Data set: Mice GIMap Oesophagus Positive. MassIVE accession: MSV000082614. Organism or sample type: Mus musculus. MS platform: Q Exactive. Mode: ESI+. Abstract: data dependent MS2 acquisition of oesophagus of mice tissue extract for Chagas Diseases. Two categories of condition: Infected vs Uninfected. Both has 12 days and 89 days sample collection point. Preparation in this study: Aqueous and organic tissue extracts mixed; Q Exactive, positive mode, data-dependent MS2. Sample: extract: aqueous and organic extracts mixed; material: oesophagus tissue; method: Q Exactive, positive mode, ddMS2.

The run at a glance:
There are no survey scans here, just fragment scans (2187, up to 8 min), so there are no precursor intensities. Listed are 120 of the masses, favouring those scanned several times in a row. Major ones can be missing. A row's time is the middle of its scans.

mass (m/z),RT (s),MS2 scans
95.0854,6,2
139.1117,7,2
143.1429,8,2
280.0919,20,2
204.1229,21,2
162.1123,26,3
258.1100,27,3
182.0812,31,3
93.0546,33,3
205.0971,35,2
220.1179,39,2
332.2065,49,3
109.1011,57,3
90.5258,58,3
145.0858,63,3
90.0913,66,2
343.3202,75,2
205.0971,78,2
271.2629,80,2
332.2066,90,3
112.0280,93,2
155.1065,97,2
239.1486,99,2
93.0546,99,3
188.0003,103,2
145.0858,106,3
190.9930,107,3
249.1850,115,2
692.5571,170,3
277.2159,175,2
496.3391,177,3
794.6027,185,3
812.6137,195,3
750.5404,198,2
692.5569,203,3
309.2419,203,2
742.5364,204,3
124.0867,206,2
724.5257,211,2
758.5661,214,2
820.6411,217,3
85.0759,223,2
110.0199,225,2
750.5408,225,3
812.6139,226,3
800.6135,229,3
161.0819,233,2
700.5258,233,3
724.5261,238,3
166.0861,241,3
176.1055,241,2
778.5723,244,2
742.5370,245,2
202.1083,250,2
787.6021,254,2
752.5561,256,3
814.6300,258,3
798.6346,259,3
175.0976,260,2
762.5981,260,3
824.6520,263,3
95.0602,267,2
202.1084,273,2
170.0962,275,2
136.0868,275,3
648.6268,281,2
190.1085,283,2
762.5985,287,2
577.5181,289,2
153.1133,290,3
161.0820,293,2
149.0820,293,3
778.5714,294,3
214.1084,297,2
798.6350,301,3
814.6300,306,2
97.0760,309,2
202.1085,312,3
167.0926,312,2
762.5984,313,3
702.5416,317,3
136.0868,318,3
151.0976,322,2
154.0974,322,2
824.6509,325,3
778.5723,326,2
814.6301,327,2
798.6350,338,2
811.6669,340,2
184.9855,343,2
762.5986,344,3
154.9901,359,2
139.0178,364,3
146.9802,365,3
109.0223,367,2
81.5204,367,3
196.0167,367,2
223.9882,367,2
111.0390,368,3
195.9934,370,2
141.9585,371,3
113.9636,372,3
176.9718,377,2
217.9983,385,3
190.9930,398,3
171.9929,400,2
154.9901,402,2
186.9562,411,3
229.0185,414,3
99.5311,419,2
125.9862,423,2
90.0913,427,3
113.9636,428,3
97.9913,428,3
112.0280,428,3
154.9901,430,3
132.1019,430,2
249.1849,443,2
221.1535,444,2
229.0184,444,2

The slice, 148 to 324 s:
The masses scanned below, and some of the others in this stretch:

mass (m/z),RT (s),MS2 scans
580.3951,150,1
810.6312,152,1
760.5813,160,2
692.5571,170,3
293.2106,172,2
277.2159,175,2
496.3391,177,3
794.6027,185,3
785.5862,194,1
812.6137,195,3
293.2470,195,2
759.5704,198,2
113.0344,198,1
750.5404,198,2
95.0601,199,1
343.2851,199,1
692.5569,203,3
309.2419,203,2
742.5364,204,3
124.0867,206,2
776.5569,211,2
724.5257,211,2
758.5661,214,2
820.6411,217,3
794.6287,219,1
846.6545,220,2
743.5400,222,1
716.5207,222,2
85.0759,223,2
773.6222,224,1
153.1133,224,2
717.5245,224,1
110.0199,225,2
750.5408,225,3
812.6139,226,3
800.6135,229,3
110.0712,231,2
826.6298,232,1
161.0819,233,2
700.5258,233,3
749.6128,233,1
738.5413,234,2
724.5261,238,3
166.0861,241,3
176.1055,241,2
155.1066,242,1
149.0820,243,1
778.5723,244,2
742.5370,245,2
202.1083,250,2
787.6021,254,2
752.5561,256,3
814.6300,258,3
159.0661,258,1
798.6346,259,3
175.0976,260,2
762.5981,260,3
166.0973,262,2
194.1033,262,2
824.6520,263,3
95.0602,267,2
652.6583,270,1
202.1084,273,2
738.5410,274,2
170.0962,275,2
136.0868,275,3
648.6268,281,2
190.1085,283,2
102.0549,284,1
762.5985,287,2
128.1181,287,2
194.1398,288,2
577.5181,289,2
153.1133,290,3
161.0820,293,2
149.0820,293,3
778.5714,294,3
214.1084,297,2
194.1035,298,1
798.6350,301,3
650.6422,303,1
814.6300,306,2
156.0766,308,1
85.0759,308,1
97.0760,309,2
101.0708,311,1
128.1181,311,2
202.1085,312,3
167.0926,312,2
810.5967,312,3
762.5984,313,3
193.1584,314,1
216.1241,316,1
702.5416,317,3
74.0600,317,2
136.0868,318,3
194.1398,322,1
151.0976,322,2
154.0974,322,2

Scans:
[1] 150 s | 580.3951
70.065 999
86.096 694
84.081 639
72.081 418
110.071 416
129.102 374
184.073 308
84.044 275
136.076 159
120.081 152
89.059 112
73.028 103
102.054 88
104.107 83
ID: Ranked ion formulas (unconfirmed): C31H54N3O7+, score 0.86. If C31H54N3O7+: assigned ions: 136.076 C8H10NO+, 129.102 C6H13N2O+, 120.081 C8H10N+, 110.071 C5H8N3+, 104.107 C5H14NO+, 102.054 C4H8NO2+, 86.096 C5H12N+, 84.081 C5H10N+, 84.044 C4H6NO+, 73.028 C3H5O2+, 72.081 C4H10N+, 70.065 C4H8N+. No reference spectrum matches.

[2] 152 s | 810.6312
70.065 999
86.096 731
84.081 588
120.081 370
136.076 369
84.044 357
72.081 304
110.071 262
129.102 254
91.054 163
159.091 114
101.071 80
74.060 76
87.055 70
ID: Low-mass fragments fit 159.091 C10H11N2+, 136.076 C8H10NO+, 129.102 C6H13N2O+, 120.081 C8H10N+, 110.071 C5H8N3+, 101.071 C4H9N2O+, 91.054 C7H7+, 87.055 C3H7N2O+, 86.096 C5H12N+, 84.081 C5H10N+, 84.044 C4H6NO+, 74.060 C3H8NO+, 72.081 C4H10N+, 70.065 C4H8N+. No confident formula. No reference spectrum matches.

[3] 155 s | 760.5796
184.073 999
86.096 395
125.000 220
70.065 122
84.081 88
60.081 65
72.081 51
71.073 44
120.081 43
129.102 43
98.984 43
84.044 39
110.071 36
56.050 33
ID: Low-mass fragments fit 86.096 C5H12N+, 84.081 C5H10N+, 72.081 C4H10N+, 70.065 C4H8N+, 60.081 C3H10N+. No confident formula. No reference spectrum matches.

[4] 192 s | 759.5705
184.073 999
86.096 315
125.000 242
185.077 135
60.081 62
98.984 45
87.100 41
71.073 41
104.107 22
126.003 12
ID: Likely the lipid PC 34:2 (C42H80NO8P, [M+H]+). What was isolated is the M+1 isotope of that ion. Confidence 0.85.

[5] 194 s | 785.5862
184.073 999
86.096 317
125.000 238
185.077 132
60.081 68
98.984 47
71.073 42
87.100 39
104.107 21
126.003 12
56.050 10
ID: Ion formula probably C42H84NNaO8P+. Confidence 0.83. Likely class: Glycerophospholipids. What was isolated is the M+1 isotope of that ion.

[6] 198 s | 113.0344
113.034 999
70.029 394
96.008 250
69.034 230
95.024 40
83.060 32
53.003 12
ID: Tentatively Uracil, O=c1cc[nH]c(=O)[nH]1 or a related isomer (C4H4N2O2, [M+H]+). Confidence 0.58. Likely class: Diazines.
Peaks: 70.029 = C3H4NO+ (loss of HNCO) | 95.024 = C4H3N2O+ (loss of H2O) | 96.008 = C4H2NO2+ (loss of NH3) | 113.034 = C4H5N2O2+ precursor
Candidates for C4H4N2O2 [M+H]+, with the chance of each: Uracil, O=c1cc[nH]c(=O)[nH]1 (0.40) | something else (0.60)

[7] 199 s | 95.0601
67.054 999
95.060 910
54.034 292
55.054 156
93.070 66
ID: Likely formula C5H6N2 ([M+H]+, ion C5H7N2+).

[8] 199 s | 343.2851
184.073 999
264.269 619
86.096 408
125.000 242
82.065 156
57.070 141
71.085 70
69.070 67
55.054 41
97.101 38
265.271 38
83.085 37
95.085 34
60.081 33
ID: Low-mass fragments fit 86.096 C5H12N+, 82.065 C5H8N+, 71.085 C5H11+, 69.070 C5H9+, 57.070 C4H9+. No confident formula. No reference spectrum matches.

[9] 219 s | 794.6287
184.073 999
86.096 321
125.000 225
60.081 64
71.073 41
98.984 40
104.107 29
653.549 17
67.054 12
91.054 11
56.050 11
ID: Low-mass fragments fit 86.096 C5H12N+, 60.081 C3H10N+. No confident formula. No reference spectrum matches.

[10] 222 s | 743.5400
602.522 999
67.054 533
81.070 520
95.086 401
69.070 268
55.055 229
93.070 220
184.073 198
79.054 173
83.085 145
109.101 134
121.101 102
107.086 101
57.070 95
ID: Neutral losses: C2H8NO4P to 602.522. Low-mass fragments fit 121.101 C9H13+, 109.101 C8H13+, 107.086 C8H11+, 95.086 C7H11+, 93.070 C7H9+, 83.085 C6H11+, 81.070 C6H9+, 79.054 C6H7+, 69.070 C5H9+, 67.054 C5H7+, 57.070 C4H9+, 55.055 C4H7+. Ranked ion formulas (unconfirmed): C40H75N2O10+, score 0.11. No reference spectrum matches.

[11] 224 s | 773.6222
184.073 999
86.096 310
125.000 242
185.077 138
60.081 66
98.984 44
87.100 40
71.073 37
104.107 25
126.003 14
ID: Likely the lipid PC O-36:2 (C44H86NO7P, [M+H]+). What was isolated is the M+1 isotope of that ion. Confidence 0.77.

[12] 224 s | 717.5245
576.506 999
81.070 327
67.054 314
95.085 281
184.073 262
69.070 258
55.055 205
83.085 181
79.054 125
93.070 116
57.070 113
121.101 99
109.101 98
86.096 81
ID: Composition C39H75NO8P+; not identified further. Confidence 0.97. Likely class: Glycerophospholipids. What was isolated is the M+1 isotope of that ion.

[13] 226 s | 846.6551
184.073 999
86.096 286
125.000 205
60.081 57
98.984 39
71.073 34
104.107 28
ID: Low-mass fragments fit 86.096 C5H12N+, 60.081 C3H10N+. No confident formula. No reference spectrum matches.

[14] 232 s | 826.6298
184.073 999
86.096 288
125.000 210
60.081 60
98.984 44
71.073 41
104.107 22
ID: Ion formula probably C47H89NO8P+. Confidence 0.87. Likely class: Glycerophospholipids.
Peaks: 60.081 = C3H10N+ | 86.096 = C5H12N+ | 98.984 = H4O4P+ | 125.000 = C2H6O4P+ | 184.073 = C5H15NO4P+

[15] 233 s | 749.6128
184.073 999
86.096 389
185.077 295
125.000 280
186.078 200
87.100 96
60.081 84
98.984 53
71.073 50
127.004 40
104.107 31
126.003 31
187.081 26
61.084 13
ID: Low-mass fragments fit 86.096 C5H12N+, 60.081 C3H10N+. No confident formula. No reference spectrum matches.

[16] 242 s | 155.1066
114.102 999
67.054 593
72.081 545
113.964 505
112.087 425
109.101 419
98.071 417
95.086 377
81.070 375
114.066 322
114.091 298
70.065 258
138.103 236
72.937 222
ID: Neutral losses: CH2O2 to 109.101, C2H4O2 to 95.086. Low-mass fragments fit 138.103 C7H12N3+, 114.102 C5H12N3+, 114.091 C6H12NO+, 114.066 C4H8N3O+, 112.087 C5H10N3+, 109.101 C8H13+, 98.071 C4H8N3+, 95.086 C7H11+, 81.070 C6H9+, 67.054 C5H7+. No confident formula. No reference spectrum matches.

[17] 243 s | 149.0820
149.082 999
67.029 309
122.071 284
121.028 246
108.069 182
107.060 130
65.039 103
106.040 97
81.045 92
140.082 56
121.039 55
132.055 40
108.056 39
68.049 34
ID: Likely formula C7H8N4 ([M+H]+, ion C7H9N4+). Confidence 0.85.
Peaks: 65.039 = C5H5+ (loss of C2H4N4) | 67.029 = C3H3N2+ (loss of C4H6N2) | 68.049 = C4H6N+ (loss of C3H3N3) | 81.045 = C4H5N2+ (loss of C3H4N2) | 106.040 = C5H4N3+ (loss of C2H5N) | 107.060 = C6H7N2+ (loss of CH2N2) | 108.056 = C5H6N3+ (loss of C2H3N) | 108.069 = C6H8N2+• | 122.071 = C6H8N3+ (loss of HCN) | 132.055 = C7H6N3+ (loss of NH3) | 149.082 = C7H9N4+ precursor
Candidates for C7H8N4 [M+H]+, with the chance of each: 5,7-dimethyl-[1,2,4]triazolo[1,5-a]pyrimidine, Cc1cc(C)n2ncnc2n1 (0.12) | (4,6-Dimethylpyrimidin-2-yl)cyanamide, Cc1cc(C)nc(NC#N)n1 (0.06) | 5,7-Dimethyl-[1,2,4]triazolo[4,3-a]pyrimidine, Cc1cc(C)n2cnnc2n1 (0.04) | something else (0.78)

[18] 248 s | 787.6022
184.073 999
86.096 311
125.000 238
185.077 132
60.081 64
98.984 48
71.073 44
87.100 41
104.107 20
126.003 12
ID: Composition C44H85NO8P+; not identified further. Confidence 0.95. Likely class: Glycerophospholipids. What was isolated is the M+1 isotope of that ion.

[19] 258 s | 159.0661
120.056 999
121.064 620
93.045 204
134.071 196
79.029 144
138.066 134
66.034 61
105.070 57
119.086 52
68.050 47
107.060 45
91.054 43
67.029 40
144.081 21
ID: Ion formula probably C8H7N4+. Another ion of the same compound would help confirm this. Confidence 0.76.
Peaks: 66.034 = C4H4N+ (loss of C4H3N3) | 79.029 = C4H3N2+ (loss of C4H4N2) | 93.045 = C5H5N2+ (loss of C3H2N2) | 120.056 = C6H6N3+ (loss of C2HN)

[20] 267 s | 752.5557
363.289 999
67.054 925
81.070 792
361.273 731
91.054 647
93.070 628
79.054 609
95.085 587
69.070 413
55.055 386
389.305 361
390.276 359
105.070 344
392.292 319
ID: Likely the lipid PE O-38:5 (C43H78NO7P, [M+H]+). Confidence 0.86.
Peaks: 55.055 = C4H7+ | 67.054 = C5H7+ | 69.070 = C5H9+ | 79.054 = C6H7+ | 81.070 = C6H9+ | 91.054 = C7H7+ | 93.070 = C7H9+ | 95.085 = C7H11+ | 105.070 = C8H9+ | 361.273 = C23H37O3+ | 363.289 = C23H39O3+ | 389.305 = C25H41O3+ | 390.276 = C20H41NO4P+ | 392.292 = C20H43NO4P+

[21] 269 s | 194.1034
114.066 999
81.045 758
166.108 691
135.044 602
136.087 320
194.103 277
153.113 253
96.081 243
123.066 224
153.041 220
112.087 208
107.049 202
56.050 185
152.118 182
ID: Ion formula probably C8H12N5O+. Confidence 0.53.
Peaks: 56.050 = C3H6N+ (loss of C5H6N4O) | 81.045 = C4H5N2+ (loss of C4H7N3O) | 96.081 = C6H10N+ (loss of C2H2N4O) | 112.087 = C5H10N3+ (loss of C3H2N2O) | 114.066 = C4H8N3O+ (loss of C4H4N2) | 123.066 = C5H7N4+ (loss of C3H5NO) | 136.087 = C7H10N3+ (loss of CH2N2O) | 166.108 = C7H12N5+ (loss of CO) | 194.103 = C8H12N5O+ precursor

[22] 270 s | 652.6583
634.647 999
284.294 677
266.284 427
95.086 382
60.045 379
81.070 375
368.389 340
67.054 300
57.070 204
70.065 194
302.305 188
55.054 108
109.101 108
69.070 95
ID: Likely the lipid Cer 42:0;O2 (C42H85NO3, [M+H]+). Confidence 0.72.
Peaks: 55.054 = C4H7+ | 57.070 = C4H9+ | 60.045 = C2H6NO+ | 67.054 = C5H7+ | 69.070 = C5H9+ | 70.065 = C4H8N+ | 81.070 = C6H9+ | 95.086 = C7H11+ | 109.101 = C8H13+ | 266.284 = C18H36N+ | 284.294 = C18H38NO+ | 302.305 = C18H40NO2+ | 368.389 = C24H50NO+

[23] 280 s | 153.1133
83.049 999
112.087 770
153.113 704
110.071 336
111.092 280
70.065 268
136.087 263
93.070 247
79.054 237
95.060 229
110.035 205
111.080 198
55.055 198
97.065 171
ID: Composition C7H13N4+; not identified further. Confidence 0.99.
Peaks: 55.055 = C4H7+ (loss of C3H6N4) | 70.065 = C4H8N+ (loss of C3H5N3) | 95.060 = C5H7N2+ (loss of C2H6N2) | 110.071 = C5H8N3+ (loss of C2H5N) | 111.092 = C6H11N2+ (loss of CH2N2) | 112.087 = C5H10N3+ (loss of C2H3N) | 136.087 = C7H10N3+ (loss of NH3) | 153.113 = C7H13N4+ precursor

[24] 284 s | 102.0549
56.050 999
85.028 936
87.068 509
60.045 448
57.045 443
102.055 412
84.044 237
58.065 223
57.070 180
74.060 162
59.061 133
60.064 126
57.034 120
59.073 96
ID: Composition C4H8NO2+; not identified further. This scan alone may not settle the call. Confidence 0.98.
Peaks: 56.050 = C3H6N+ (loss of CH2O2) | 57.034 = C3H5O+ (loss of CH3NO) | 58.065 = C3H8N+ (loss of CO2) | 60.045 = C2H6NO+ (loss of C2H2O) | 74.060 = C3H8NO+ (loss of CO) | 84.044 = C4H6NO+ (loss of H2O) | 85.028 = C4H5O2+ (loss of NH3) | 102.055 = C4H8NO2+ precursor
Candidates, with the chance of each: Homoserine lactone, NC1CCOC1=O as [M+H]+ (0.11) | 2-aminobut-3-enoic acid, C=CC(N)C(=O)O as [M+H]+ (0.05) | 4-aminooxolan-2-one, NC1COC(=O)C1 as [M+H]+ (0.05) | .gamma.-Amino-.beta.-hydroxybutyric acid, NCC(O)CC(=O)O as [M+H-H2O]+ (0.05) | 5-aminooxolan-2-one, NC1CCC(=O)O1 as [M+H]+ (0.04) | something else (0.70)

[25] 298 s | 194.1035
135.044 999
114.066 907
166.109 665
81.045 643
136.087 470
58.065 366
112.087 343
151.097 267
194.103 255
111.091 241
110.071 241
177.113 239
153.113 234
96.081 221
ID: Ion formula probably C8H12N5O+. This spectrum alone may not be enough to confirm it. Confidence 0.81.
Peaks: 58.065 = C3H8N+ (loss of C5H4N4O) | 81.045 = C4H5N2+ (loss of C4H7N3O) | 96.081 = C6H10N+ (loss of C2H2N4O) | 110.071 = C5H8N3+ (loss of C3H4N2O) | 111.091 = C6H11N2+ (loss of C2HN3O) | 112.087 = C5H10N3+ (loss of C3H2N2O) | 114.066 = C4H8N3O+ (loss of C4H4N2) | 136.087 = C7H10N3+ (loss of CH2N2O) | 151.097 = C7H11N4+ (loss of HNCO) | 166.109 = C7H12N5+ (loss of CO) | 194.103 = C8H12N5O+ precursor

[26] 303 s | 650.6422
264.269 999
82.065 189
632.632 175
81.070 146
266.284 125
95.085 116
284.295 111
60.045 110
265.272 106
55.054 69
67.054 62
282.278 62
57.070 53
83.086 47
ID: ceramide; Cer 18:1;O2/24:0; C42H83NO3; [M+H]+.
Peaks: 55.054 = C4H7+ | 57.070 = C4H9+ | 60.045 = C2H6NO+ | 67.054 = C5H7+ | 81.070 = C6H9+ | 82.065 = C5H8N+ | 83.086 = C6H11+ | 95.085 = C7H11+ | 264.269 = C18H34N+ | 266.284 = C18H36N+ | 282.278 = C18H36NO+ | 284.295 = C18H38NO+ | 632.632 = C42H82NO2+ (loss of H2O)

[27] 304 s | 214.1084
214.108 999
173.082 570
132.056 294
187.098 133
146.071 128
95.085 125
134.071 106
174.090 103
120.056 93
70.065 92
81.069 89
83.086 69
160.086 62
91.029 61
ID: Ion formula probably C11H12N5+. Confidence 0.69.
Peaks: 70.065 = C4H8N+ (loss of C7H4N4) | 81.069 = C6H9+ (loss of C5H3N5) | 91.029 = C5H3N2+ (loss of C6H9N3) | 120.056 = C6H6N3+ (loss of C5H6N2) | 132.056 = C7H6N3+ (loss of C4H6N2) | 134.071 = C7H8N3+ (loss of C4H4N2) | 146.071 = C8H8N3+ (loss of C3H4N2) | 160.086 = C9H10N3+ (loss of C2H2N2) | 173.082 = C9H9N4+ (loss of C2H3N) | 174.090 = C9H10N4+• | 187.098 = C10H11N4+ (loss of HCN) | 214.108 = C11H12N5+ precursor

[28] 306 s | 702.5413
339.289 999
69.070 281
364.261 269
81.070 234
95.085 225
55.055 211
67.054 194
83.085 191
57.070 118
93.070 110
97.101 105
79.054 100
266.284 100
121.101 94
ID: Lipid PE O-34:2 (C39H76NO7P, [M+H]+); chains and positions are not fixed. Confidence 0.92.
Peaks: 55.055 = C4H7+ | 57.070 = C4H9+ | 67.054 = C5H7+ | 69.070 = C5H9+ | 79.054 = C6H7+ | 81.070 = C6H9+ | 83.085 = C6H11+ | 93.070 = C7H9+ | 95.085 = C7H11+ | 97.101 = C7H13+ | 121.101 = C9H13+ | 266.284 = C18H36N+ | 339.289 = C21H39O3+ | 364.261 = C18H39NO4P+

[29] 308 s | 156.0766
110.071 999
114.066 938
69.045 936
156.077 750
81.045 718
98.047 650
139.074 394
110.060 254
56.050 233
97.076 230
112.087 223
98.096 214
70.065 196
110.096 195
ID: Composition C6H10N3O2+; not identified further. Confidence 0.99.
Peaks: 56.050 = C3H6N+ (loss of C3H4N2O2) | 69.045 = C3H5N2+ (loss of C3H5NO2) | 70.065 = C4H8N+ (loss of C2H2N2O2) | 81.045 = C4H5N2+ (loss of C2H5NO2) | 97.076 = C5H9N2+ (loss of CHNO2) | 110.071 = C5H8N3+ (loss of CH2O2) | 112.087 = C5H10N3+ (loss of CO2) | 114.066 = C4H8N3O+ (loss of C2H2O) | 139.074 = C6H9N3O+• | 156.077 = C6H10N3O2+ precursor

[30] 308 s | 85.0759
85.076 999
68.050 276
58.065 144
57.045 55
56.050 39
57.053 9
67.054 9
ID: Composition C4H9N2+; not identified further. This scan alone may not settle the call. Confidence 0.98.
Peaks: 56.050 = C3H6N+ (loss of CH3N) | 57.045 = C2H5N2+ (loss of C2H4) | 58.065 = C3H8N+ (loss of HCN) | 68.050 = C4H6N+ (loss of NH3) | 85.076 = C4H9N2+ precursor

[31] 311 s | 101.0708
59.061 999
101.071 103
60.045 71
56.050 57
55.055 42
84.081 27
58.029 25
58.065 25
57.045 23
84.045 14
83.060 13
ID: Likely formula C4H8N2O ([M+H]+, ion C4H9N2O+). Confidence 0.81. Likely class: Carboxylic acids and derivatives.
Peaks: 56.050 = C3H6N+ (loss of CH3NO) | 59.061 = C2H7N2+ (loss of C2H2O) | 60.045 = C2H6NO+ (loss of C2H3N) | 101.071 = C4H9N2O+ precursor
Candidates for C4H8N2O [M+H]+, with the chance of each: N-(1-aminoethylidene)acetamide, CC(=O)N=C(C)N (0.10) | N-(methyliminomethyl)acetamide, CN=CNC(C)=O (0.05) | something else (0.85)

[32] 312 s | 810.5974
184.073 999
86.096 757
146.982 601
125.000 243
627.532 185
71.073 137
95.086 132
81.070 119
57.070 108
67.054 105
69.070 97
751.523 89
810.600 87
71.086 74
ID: Likely formula C46H84NO8P ([M+H]+, ion C46H85NO8P+). Confidence 0.83. Likely class: Glycerophospholipids. This scan alone may not settle the call.
Peaks: 57.070 = C4H9+ | 67.054 = C5H7+ | 69.070 = C5H9+ | 71.086 = C5H11+ | 81.070 = C6H9+ | 86.096 = C5H12N+ | 95.086 = C7H11+ | 125.000 = C2H6O4P+ | 184.073 = C5H15NO4P+ | 627.532 = C41H71O4+ (loss of C5H14NO4P) | 810.600 = C46H85NO8P+ precursor

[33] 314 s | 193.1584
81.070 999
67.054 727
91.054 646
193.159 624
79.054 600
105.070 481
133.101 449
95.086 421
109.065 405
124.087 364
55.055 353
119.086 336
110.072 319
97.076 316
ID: Composition C13H21O+; not identified further. Confidence 0.92.
Peaks: 55.055 = C4H7+ (loss of C9H14O) | 67.054 = C5H7+ (loss of C8H14O) | 79.054 = C6H7+ (loss of C7H14O) | 81.070 = C6H9+ (loss of C7H12O) | 91.054 = C7H7+ (loss of C6H14O) | 95.086 = C7H11+ (loss of C6H10O) | 105.070 = C8H9+ (loss of C5H12O) | 109.065 = C7H9O+ (loss of C6H12) | 119.086 = C9H11+ (loss of C4H10O) | 133.101 = C10H13+ (loss of C3H8O) | 193.159 = C13H21O+ precursor

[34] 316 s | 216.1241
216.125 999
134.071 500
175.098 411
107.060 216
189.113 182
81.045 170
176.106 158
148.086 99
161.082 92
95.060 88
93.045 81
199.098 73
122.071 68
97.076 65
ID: Composition C11H14N5+; not identified further. Confidence 1.00.
Peaks: 81.045 = C4H5N2+ (loss of C7H9N3) | 93.045 = C5H5N2+ (loss of C6H9N3) | 95.060 = C5H7N2+ (loss of C6H7N3) | 97.076 = C5H9N2+ (loss of C6H5N3) | 107.060 = C6H7N2+ (loss of C5H7N3) | 122.071 = C6H8N3+ (loss of C5H6N2) | 134.071 = C7H8N3+ (loss of C4H6N2) | 148.086 = C8H10N3+ (loss of C3H4N2) | 161.082 = C8H9N4+ (loss of C3H5N) | 175.098 = C9H11N4+ (loss of C2H3N) | 176.106 = C9H12N4+• | 189.113 = C10H13N4+ (loss of HCN) | 199.098 = C11H11N4+ (loss of NH3) | 216.125 = C11H14N5+ precursor

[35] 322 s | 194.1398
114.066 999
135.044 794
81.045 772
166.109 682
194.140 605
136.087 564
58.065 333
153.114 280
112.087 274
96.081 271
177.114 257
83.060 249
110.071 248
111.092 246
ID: Likely formula C9H15N5 ([M+H]+, ion C9H16N5+). Confidence 0.71.
Peaks: 58.065 = C3H8N+ (loss of C6H8N4) | 81.045 = C4H5N2+ (loss of C5H11N3) | 83.060 = C4H7N2+ (loss of C5H9N3) | 96.081 = C6H10N+ (loss of C3H6N4) | 110.071 = C5H8N3+ (loss of C4H8N2) | 111.092 = C6H11N2+ (loss of C3H5N3) | 112.087 = C5H10N3+ (loss of C4H6N2) | 136.087 = C7H10N3+ (loss of C2H6N2) | 153.114 = C7H13N4+ (loss of C2H3N) | 166.109 = C7H12N5+ (loss of C2H4) | 194.140 = C9H16N5+ precursor
Candidates for C9H15N5 [M+H]+, with the chance of each: Alvameline, CCn1nnc(C2=CCCN(C)C2)n1 (0.08) | CC1=NC2NC3NC(C)=NC3CC2N1 (0.04) | something else (0.88)

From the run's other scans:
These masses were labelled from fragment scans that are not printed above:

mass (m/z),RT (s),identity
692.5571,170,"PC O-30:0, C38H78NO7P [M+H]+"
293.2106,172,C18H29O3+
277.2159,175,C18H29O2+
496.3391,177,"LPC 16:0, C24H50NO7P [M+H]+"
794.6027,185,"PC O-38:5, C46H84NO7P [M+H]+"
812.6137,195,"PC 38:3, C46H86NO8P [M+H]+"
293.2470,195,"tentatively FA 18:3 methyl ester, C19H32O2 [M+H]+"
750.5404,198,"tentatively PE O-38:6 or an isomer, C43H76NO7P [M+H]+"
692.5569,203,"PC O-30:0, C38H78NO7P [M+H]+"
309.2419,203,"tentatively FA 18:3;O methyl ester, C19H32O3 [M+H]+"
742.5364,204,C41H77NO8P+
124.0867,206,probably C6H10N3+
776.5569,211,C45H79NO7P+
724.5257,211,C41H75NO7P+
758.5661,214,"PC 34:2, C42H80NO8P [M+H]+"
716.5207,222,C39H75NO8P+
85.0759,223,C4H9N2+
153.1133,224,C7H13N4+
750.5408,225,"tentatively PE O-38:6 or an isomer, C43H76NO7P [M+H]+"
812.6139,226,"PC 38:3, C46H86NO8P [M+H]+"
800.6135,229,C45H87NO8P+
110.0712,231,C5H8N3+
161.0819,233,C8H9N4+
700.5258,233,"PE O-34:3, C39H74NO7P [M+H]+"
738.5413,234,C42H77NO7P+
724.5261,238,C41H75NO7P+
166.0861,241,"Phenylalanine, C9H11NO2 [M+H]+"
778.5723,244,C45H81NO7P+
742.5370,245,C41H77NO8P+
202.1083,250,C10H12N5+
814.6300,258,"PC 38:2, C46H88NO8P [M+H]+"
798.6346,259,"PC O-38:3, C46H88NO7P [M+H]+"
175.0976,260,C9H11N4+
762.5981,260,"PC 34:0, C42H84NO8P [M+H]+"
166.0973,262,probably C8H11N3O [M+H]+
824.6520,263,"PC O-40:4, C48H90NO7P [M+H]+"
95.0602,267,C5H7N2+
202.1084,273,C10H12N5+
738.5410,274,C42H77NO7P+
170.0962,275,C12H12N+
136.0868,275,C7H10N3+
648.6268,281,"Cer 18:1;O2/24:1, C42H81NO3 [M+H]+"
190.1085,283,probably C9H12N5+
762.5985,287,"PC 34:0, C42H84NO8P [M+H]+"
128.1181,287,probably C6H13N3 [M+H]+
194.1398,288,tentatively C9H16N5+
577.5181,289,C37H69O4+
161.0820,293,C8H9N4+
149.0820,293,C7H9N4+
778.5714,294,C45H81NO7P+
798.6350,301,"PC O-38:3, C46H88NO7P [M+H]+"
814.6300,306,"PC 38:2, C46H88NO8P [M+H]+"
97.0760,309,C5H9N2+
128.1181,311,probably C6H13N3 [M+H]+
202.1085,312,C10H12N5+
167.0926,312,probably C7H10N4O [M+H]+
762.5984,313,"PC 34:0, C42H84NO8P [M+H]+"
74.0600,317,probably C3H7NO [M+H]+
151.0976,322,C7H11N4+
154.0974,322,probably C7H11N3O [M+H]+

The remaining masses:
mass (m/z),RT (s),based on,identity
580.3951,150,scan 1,unknown
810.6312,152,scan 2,unknown
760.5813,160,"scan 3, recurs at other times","unknown (perhaps background, or a peak's tail)"
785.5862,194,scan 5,perhaps an isotope peak of C42H84NNaO8P+
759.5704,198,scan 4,perhaps an isotope peak of C42H81NO8P+
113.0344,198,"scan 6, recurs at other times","tentatively Uracil or an isomer, C4H4N2O2 [M+H]+ (perhaps background, or a peak's tail)"
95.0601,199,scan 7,probably C5H6N2 [M+H]+
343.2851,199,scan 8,unknown
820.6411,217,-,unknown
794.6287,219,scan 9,unknown
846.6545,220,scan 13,unknown
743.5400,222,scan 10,unknown
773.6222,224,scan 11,perhaps an isotope peak of C44H87NO7P+
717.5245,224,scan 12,perhaps an isotope peak of C39H75NO8P+
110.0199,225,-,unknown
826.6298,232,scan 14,tentatively C47H89NO8P+
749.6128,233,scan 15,unknown
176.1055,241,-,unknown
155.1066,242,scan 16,unknown
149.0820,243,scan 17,probably C7H8N4 [M+H]+
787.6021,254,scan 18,perhaps an isotope peak of C44H85NO8P+
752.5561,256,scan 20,"likely PE O-38:5, C43H78NO7P [M+H]+"
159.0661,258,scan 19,tentatively C8H7N4+
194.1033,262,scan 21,tentatively C8H12N5O+
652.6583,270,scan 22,"likely Cer 42:0;O2, C42H85NO3 [M+H]+"
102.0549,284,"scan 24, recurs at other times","probably C4H8NO2+ (perhaps background, or a peak's tail)"
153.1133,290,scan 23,C7H13N4+
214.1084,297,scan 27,tentatively C11H12N5+
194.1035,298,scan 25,tentatively C8H12N5O+
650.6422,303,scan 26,"Cer 18:1;O2/24:0, C42H83NO3 [M+H]+"
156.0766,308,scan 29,C6H10N3O2+
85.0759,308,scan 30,probably C4H9N2+
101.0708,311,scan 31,probably C4H8N2O [M+H]+
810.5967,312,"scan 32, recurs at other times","probably C46H84NO8P [M+H]+ (perhaps background, or a peak's tail)"
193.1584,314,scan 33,C13H21O+
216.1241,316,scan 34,C11H14N5+
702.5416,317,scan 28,"PE O-34:2, C39H76NO7P [M+H]+"
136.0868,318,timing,probably [M+H-H2O]+ of the molecule that gives 154.0974 (C7H11N3O)
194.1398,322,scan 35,probably C9H15N5 [M+H]+

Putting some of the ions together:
- At 322 s, 2 masses probably come from one molecule, C7H11N3O: 154.0974 [M+H]+ and 136.0868 [M+H-H2O]+.